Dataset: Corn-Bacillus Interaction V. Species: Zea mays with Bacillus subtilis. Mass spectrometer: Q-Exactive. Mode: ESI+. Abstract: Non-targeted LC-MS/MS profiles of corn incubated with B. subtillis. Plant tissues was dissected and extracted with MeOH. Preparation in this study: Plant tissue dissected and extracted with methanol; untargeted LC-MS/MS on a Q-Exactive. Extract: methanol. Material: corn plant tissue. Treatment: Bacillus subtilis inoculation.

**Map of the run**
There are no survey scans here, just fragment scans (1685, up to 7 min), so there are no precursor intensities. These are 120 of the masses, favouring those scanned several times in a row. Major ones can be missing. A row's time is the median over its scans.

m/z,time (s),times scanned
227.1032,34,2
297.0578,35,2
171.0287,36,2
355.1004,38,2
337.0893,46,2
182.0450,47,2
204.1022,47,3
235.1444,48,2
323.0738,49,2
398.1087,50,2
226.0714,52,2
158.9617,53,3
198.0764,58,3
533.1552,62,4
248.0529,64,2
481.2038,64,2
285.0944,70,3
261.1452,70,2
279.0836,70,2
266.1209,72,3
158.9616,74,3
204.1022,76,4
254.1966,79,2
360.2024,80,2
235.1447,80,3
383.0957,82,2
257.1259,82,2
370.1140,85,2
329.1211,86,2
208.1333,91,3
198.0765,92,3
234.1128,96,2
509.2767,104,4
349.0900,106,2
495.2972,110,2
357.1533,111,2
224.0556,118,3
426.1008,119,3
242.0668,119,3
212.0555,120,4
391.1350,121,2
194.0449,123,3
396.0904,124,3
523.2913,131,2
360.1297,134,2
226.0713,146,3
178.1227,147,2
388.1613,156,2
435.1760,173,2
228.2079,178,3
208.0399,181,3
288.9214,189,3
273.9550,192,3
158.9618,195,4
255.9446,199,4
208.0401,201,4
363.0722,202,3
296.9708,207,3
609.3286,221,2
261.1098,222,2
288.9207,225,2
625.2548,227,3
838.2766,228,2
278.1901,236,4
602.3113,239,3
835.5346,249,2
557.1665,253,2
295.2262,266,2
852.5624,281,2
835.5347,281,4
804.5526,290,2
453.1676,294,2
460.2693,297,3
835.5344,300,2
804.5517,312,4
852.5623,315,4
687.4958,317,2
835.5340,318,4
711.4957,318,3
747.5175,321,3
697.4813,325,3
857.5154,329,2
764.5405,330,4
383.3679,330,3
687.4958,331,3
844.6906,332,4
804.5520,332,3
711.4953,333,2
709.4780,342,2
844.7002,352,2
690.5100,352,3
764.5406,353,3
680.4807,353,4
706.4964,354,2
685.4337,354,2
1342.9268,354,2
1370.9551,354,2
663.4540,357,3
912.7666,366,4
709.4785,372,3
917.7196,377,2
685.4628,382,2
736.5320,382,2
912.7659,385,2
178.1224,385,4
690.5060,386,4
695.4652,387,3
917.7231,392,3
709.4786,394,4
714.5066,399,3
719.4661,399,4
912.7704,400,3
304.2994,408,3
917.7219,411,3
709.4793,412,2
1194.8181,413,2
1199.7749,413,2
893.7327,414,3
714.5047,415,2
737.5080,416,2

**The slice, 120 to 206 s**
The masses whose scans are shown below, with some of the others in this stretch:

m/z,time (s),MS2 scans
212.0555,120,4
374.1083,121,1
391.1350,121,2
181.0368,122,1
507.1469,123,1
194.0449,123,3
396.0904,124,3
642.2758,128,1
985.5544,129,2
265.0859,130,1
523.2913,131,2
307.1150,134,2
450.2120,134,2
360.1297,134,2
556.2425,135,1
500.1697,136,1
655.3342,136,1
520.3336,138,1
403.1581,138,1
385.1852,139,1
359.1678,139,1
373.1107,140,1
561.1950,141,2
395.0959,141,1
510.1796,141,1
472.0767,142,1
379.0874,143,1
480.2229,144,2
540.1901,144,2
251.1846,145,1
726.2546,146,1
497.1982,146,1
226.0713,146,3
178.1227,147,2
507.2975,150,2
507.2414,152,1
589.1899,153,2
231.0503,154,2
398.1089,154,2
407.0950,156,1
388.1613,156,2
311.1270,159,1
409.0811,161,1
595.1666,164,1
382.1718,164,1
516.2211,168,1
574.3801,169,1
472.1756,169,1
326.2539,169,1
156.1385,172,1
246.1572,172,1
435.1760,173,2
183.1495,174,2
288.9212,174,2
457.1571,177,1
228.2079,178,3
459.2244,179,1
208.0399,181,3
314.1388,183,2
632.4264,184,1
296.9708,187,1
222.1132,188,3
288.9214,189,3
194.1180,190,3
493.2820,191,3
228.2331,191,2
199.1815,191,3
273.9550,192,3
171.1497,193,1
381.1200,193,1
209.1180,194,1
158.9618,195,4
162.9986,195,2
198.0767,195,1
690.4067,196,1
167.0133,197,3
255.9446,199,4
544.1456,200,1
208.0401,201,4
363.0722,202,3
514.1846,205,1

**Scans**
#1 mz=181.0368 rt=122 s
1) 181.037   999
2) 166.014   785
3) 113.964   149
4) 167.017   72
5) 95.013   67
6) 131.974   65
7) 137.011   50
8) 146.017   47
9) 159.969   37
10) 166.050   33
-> Reads as calcium adduct ion (CaC2H11N3O4+). Estimated probability 0.57.

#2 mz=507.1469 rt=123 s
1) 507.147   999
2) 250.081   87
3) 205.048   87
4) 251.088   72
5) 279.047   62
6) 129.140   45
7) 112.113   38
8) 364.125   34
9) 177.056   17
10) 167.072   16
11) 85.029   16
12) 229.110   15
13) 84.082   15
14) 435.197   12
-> By mass alone: 112.113 C7H14N+, 85.029 C4H5O2+, 84.082 C5H10N+. No confident formula. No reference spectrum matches.

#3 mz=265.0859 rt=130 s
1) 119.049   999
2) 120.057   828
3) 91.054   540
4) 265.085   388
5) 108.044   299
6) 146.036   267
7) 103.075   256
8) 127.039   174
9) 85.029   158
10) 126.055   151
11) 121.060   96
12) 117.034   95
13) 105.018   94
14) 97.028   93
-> Ion formula probably C17H13O3+. Estimated probability 0.59.
Peaks: 265.085 C17H13O3+ precursor; 146.036 C9H6O2+•; 127.039 C6H7O3+; 120.057 C8H8O+•; 119.049 C8H7O+; 117.034 C8H5O+; 97.028 C5H5O2+; 91.054 C7H7+; 85.029 C4H5O2+

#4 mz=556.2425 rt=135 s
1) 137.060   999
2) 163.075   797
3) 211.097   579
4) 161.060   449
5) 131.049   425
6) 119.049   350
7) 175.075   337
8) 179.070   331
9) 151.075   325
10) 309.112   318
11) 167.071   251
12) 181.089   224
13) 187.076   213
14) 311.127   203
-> Ion formula probably C26H38NO12+. A better scan would help confirm this. Estimated probability 0.86.
Peaks: 211.097 C11H15O4+; 187.076 C12H11O2+; 181.089 C13H11N+•; 179.070 C10H11O3+; 175.075 C11H11O2+; 167.071 C9H11O3+; 163.075 C10H11O2+; 161.060 C10H9O2+; 151.075 C9H11O2+; 137.060 C8H9O2+; 131.049 C9H7O+; 119.049 C8H7O+

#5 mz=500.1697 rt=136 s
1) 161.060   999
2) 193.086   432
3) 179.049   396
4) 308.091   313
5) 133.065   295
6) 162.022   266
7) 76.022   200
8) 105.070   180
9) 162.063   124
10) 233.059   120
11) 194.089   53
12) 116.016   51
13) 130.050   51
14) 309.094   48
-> [M+H]+ of C21H29N3O9S; a weak lead is S-sinapylglutathione, COc1cc(C=CCSCC(NC(=O)CCC(N)C(=O)O)C(=O)NCC(=O)O)cc(OC)c1O or something close to it. Estimated probability 0.50. Class: Carboxylic acids and derivatives.
Structure candidates for C21H29N3O9S [M+H]+, most likely first: S-sinapylglutathione, COc1cc(C=CCSCC(NC(=O)CCC(N)C(=O)O)C(=O)NCC(=O)O)cc(OC)c1O 0.43; sinapyl-glutathione, COc1cc(C=CCNC(CCC(=O)NC(CS)C(=O)NCC(=O)O)C(=O)O)cc(OC)c1O 0.06; something else 0.51
Peaks: 193.086 C11H13O3+; 162.022 C5H8NO3S+; 161.060 C10H9O2+; 133.065 C9H9O+; 130.050 C5H8NO3+; 116.016 C4H6NOS+; 105.070 C8H9+; 76.022 C2H6NS+

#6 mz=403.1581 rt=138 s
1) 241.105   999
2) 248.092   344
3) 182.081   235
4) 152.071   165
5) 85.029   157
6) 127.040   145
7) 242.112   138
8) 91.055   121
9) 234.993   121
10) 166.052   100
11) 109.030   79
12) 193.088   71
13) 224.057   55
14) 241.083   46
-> Likely formula C16H28O10 ([M+Na]+, ion C16H28NaO10+). Estimated probability 0.80.
Peaks: 241.105 C10H18NaO5+; 91.055 C7H7+; 85.029 C4H5O2+

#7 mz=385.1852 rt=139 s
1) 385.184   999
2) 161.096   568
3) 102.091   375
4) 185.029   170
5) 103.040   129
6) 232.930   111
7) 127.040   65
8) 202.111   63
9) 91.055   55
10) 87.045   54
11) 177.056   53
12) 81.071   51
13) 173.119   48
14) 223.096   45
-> By mass alone: 127.040 C6H7O3+, 103.040 C4H7O3+, 91.055 C7H7+, 87.045 C4H7O2+, 81.071 C6H9+. No confident formula. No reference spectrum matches.

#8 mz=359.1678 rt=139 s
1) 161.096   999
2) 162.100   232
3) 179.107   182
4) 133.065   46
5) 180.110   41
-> No confident formula. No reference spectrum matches.

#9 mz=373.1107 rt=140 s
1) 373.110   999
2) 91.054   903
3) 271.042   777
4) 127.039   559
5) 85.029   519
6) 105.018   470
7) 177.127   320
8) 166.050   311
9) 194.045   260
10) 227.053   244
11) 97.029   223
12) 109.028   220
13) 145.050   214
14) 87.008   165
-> Losses from the precursor: C6H10O4 to 227.053. By mass alone: 105.018 C3H5O4+, 91.054 C7H7+, 87.008 C3H3O3+, 85.029 C4H5O2+. No confident formula. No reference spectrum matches.

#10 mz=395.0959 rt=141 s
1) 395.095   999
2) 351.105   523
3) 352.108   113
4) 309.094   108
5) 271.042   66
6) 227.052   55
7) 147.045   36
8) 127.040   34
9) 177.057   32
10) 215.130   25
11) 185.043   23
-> Likely formula C16H20O10 ([M+Na]+, ion C16H20NaO10+). Estimated probability 0.90.
Structure candidates for C16H20O10 [M+Na]+, most likely first: COc1ccc(OC2OC(COC(=O)CC(=O)O)C(O)C(O)C2O)cc1 (in silico) 0.16; something else 0.84
Peaks: 395.095 C16H20NaO10+ precursor; 351.105 C15H20NaO8+ loss of CO2; 309.094 C13H18NaO7+ loss of C3H2O3; 271.042 C9H12NaO8+; 227.052 C8H12NaO6+; 185.043 C6H10NaO5+; 147.045 C9H7O2+

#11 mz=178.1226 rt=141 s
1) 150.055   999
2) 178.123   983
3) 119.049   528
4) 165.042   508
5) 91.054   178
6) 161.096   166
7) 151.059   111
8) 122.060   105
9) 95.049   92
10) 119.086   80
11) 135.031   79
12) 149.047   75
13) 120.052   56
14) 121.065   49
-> Likely formula C11H15NO ([M+H]+, ion C11H16NO+).

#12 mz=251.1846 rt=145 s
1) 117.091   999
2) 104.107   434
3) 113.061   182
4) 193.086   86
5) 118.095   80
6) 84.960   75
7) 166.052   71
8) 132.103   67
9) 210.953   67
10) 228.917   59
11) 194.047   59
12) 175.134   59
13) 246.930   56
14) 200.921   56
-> Likely formula C12H26O5 ([M+H]+, ion C12H27O5+). Estimated probability 0.89. Class: Organooxygen compounds.
Structure candidates for C12H26O5 [M+H]+, most likely first: Tetrapropylene glycol, CC(O)COC(C)COC(C)COC(C)CO 0.18; CC(O)COCC(C)OC(C)COCC(C)O 0.10; 3-[3-[3-(3-hydroxypropoxy)propoxy]propoxy]propan-1-ol, OCCCOCCCOCCCOCCCO 0.03; something else 0.69
Peaks: 175.134 C9H19O3+ loss of C3H8O2; 117.091 C6H13O2+

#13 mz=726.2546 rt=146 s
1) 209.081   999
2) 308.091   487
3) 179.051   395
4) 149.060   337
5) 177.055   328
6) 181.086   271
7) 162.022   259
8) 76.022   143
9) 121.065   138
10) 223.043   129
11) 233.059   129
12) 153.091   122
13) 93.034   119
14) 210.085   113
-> Ion formula probably C32H44N3O14S+. Estimated probability 0.84. Class: Carboxylic acids and derivatives.
Structure candidates for C32H43N3O14S [M+H]+, most likely first: COc1cc(C(SCC(NC(=O)CCC(N)C(=O)O)C(=O)NCC(=O)O)C(CO)Oc2c(OC)cc(C=CCO)cc2OC)cc(OC)c1O (in silico) 0.12; something else 0.88
Peaks: 223.043 C11H11O3S+; 209.081 C11H13O4+; 181.086 C10H13O3+; 179.051 C8H9N3S+•; 177.055 C10H9O3+; 162.022 C5H8NO3S+; 153.091 C9H13O2+; 149.060 C9H9O2+; 121.065 C8H9O+; 93.034 C6H5O+; 76.022 C2H6NS+

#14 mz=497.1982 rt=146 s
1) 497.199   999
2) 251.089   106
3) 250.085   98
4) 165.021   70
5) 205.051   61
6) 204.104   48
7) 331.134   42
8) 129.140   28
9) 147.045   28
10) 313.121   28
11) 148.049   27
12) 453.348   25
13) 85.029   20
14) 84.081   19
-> By mass alone: 129.140 C7H17N2+, 85.029 C4H5O2+, 84.081 C5H10N+. No confident formula. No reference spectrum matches.

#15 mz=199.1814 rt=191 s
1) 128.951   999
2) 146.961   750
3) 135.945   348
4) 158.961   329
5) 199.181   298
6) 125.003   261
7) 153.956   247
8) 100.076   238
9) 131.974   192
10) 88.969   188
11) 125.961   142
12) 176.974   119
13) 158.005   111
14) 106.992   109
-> Ion formula probably C11H23N2O+. This spectrum alone may not be enough to confirm it. Some main peaks are unassigned, so the spectrum may be mixed.

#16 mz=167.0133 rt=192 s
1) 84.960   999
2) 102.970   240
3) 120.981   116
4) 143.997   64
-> Likely inorganic or metal-containing ion. Estimated probability 0.80.

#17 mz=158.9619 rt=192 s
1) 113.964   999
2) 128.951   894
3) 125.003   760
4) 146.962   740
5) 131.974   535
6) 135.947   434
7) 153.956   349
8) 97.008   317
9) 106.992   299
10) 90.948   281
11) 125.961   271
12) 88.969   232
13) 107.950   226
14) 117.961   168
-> Likely salt cluster ion. Estimated probability 0.80.

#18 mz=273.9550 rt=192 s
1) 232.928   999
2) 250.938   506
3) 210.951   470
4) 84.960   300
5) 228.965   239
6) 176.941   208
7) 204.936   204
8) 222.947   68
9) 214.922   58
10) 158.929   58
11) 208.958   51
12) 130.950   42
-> Likely inorganic or metal-containing ion. Estimated probability 0.80.

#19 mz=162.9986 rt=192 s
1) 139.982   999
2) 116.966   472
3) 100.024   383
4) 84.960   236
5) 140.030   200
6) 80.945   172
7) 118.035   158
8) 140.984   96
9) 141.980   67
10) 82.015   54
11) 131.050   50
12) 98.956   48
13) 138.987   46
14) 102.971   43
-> Likely inorganic or metal-containing ion. Estimated probability 0.80.

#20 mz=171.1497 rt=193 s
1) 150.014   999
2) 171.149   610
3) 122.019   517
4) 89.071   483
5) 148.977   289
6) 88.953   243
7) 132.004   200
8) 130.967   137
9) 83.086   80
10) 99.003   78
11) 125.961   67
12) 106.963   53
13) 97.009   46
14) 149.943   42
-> Ion formula probably C9H19N2O+. This spectrum alone may not be enough to confirm it. Some main peaks are unassigned, so the spectrum may be mixed.

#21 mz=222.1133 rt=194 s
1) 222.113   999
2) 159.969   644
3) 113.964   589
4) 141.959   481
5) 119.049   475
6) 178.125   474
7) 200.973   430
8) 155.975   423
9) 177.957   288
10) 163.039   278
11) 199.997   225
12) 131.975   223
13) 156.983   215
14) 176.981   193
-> The ion is C12H16NO3+. A better scan would help confirm this. Some main peaks are unassigned, so the spectrum may be mixed.

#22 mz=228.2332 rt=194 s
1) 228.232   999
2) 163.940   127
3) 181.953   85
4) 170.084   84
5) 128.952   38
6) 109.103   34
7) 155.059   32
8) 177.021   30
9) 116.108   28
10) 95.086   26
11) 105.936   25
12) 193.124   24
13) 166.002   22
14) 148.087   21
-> Likely inorganic or metal-containing ion. Estimated probability 0.80.

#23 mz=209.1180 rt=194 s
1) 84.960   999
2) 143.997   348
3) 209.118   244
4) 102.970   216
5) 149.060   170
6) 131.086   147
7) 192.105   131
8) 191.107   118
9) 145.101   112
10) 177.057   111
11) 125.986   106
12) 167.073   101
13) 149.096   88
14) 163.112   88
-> The ion is C12H17O3+. Some main peaks are unassigned, so the spectrum may be mixed.

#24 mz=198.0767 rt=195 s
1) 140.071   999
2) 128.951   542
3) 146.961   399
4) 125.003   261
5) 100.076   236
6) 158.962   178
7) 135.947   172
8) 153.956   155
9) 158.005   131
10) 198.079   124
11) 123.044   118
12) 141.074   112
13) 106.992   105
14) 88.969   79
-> Ion formula probably C9H12NO4+. This spectrum alone may not be enough to confirm it. Some main peaks are unassigned, so the spectrum may be mixed.

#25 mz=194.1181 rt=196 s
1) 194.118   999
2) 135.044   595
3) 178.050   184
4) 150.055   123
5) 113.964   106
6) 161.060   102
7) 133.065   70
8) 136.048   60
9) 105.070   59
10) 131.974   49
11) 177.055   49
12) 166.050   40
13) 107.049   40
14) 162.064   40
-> Likely formula C11H15NO2 ([M+H]+, ion C11H16NO2+). Estimated probability 0.72.
Peaks: 194.118 C11H16NO2+ precursor; 150.055 C8H8NO2+ loss of C3H8; 135.044 C8H7O2+ loss of C3H9N; 133.065 C9H9O+ loss of C2H7NO; 107.049 C7H7O+ loss of C4H9NO; 105.070 C8H9+ loss of C3H7NO2

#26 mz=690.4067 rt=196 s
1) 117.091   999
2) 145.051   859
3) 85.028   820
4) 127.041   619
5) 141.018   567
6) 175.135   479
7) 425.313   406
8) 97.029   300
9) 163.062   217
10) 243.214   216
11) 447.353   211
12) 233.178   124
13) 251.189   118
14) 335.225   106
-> Ion formula probably C34H60NO13+. Estimated probability 0.82.
Peaks: 335.225 C23H29NO+•; 251.189 C15H25NO2+•; 233.178 C15H23NO+•; 175.135 C12H17N+•; 163.062 C9H9NO2+•; 141.018 C6H5O4+; 117.091 C6H13O2+; 97.029 C5H5O2+; 85.028 C4H5O2+

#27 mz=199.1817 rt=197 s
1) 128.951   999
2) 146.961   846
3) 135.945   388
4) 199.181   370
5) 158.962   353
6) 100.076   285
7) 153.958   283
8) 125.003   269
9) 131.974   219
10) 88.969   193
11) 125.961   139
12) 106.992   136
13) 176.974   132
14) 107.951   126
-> Ion formula probably C11H23N2O+. This spectrum alone may not be enough to confirm it. Some main peaks are unassigned, so the spectrum may be mixed.

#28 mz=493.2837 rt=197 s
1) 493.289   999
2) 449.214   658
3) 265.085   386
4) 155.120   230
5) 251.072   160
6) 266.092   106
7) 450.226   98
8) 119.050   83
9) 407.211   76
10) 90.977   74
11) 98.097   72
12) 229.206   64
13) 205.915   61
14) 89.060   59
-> By mass alone: 98.097 C6H12N+, 89.060 C4H9O2+. No confident formula. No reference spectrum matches.

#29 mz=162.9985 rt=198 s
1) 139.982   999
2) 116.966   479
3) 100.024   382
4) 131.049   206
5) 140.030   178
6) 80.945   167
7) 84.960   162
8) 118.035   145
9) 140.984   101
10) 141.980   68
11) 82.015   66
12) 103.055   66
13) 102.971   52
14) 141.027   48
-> Likely inorganic or metal-containing ion. Estimated probability 0.80.

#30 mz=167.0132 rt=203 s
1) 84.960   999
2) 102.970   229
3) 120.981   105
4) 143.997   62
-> Likely inorganic or metal-containing ion. Estimated probability 0.80.

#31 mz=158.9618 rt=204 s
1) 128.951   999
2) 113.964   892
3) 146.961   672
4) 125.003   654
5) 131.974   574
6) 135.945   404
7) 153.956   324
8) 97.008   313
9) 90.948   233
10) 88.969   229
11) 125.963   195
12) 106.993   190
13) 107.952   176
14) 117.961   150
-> Likely salt cluster ion. Estimated probability 0.80.

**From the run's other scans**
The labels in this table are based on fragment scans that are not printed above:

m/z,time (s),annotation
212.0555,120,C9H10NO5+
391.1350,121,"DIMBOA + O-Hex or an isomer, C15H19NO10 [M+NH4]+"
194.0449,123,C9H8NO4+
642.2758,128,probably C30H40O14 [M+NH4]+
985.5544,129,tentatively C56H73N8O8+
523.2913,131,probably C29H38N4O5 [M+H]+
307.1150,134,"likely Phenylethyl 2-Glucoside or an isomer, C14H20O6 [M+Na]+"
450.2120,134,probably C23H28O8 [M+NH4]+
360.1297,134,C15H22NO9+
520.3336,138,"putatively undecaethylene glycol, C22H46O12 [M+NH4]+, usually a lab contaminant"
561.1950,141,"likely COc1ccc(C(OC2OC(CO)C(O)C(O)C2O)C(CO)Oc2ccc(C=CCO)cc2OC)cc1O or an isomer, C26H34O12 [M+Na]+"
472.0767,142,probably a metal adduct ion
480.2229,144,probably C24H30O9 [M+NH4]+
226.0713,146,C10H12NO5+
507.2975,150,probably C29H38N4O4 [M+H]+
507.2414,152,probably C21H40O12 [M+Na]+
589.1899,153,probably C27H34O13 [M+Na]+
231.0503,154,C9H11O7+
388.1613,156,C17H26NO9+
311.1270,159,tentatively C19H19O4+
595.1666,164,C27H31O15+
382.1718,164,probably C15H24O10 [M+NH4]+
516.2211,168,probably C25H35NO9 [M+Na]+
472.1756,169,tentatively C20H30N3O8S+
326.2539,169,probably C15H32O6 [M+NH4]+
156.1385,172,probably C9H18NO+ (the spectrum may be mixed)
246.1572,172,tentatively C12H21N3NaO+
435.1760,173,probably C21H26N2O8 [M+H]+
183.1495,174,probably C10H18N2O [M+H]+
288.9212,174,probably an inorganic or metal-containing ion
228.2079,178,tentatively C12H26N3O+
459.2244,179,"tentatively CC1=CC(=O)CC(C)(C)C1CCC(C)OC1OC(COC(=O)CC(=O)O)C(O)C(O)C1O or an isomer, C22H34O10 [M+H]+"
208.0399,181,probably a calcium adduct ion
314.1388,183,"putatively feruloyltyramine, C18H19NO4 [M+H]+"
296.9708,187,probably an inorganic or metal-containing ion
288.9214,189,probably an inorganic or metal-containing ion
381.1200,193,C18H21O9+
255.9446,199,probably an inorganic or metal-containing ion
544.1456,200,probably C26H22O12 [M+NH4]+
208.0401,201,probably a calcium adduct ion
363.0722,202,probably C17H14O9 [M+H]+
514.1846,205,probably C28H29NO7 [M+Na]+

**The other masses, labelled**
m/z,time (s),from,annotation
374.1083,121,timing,probably [M+H]+ of the molecule that gives 391.1350 (DIMBOA + O-Hex or an isomer)
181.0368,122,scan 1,probably a calcium adduct ion
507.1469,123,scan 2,unlabelled
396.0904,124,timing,probably [M+Na]+ of the molecule that gives 391.1350 (DIMBOA + O-Hex or an isomer)
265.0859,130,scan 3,tentatively C17H13O3+
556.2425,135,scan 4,tentatively C26H38NO12+
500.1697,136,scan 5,"tentatively S-sinapylglutathione or an isomer, C21H29N3O9S [M+H]+"
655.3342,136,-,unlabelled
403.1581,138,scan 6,probably C16H28O10 [M+Na]+
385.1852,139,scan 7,unlabelled
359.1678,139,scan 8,unlabelled
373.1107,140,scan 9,unlabelled
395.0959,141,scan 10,probably C16H20O10 [M+Na]+
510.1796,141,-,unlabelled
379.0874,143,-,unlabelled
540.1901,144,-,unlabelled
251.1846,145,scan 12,probably C12H26O5 [M+H]+
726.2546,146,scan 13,tentatively C32H44N3O14S+
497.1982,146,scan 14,unlabelled
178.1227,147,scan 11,probably C11H15NO [M+H]+
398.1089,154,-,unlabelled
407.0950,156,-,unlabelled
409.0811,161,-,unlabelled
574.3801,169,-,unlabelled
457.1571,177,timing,probably [M+Na]+ of the molecule that gives 435.1760 (C21H26N2O8)
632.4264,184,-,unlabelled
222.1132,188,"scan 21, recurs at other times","probably C12H16NO3+ (the spectrum may be mixed) (perhaps background, or a peak's tail)"
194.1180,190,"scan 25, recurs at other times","probably C11H15NO2 [M+H]+ (perhaps background, or a peak's tail)"
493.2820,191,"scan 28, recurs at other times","unlabelled (perhaps background, or a peak's tail)"
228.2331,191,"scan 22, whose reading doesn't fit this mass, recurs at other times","unlabelled (perhaps background, or a peak's tail)"
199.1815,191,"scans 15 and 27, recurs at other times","tentatively C11H23N2O+ (the spectrum may be mixed) (perhaps background, or a peak's tail)"
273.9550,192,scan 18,probably an inorganic or metal-containing ion
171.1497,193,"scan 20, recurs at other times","tentatively C9H19N2O+ (the spectrum may be mixed) (perhaps background, or a peak's tail)"
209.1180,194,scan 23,probably C12H17O3+ (the spectrum may be mixed)
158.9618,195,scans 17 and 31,probably a salt cluster ion
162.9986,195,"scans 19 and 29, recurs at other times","probably an inorganic or metal-containing ion (perhaps background, or a peak's tail)"
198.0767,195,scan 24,tentatively C9H12NO4+ (the spectrum may be mixed)
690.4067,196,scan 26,tentatively C34H60NO13+
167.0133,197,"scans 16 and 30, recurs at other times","probably an inorganic or metal-containing ion (perhaps background, or a peak's tail)"

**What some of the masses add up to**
- At 121 s, 3 masses probably come from one molecule, DIMBOA + O-Hex or an isomer (C15H19NO10): 391.1350 [M+NH4]+, 374.1083 [M+H]+ and 396.0904 [M+Na]+.
- At 173 s, 2 masses probably come from one molecule, C21H26N2O8: 435.1760 [M+H]+ and 457.1571 [M+Na]+.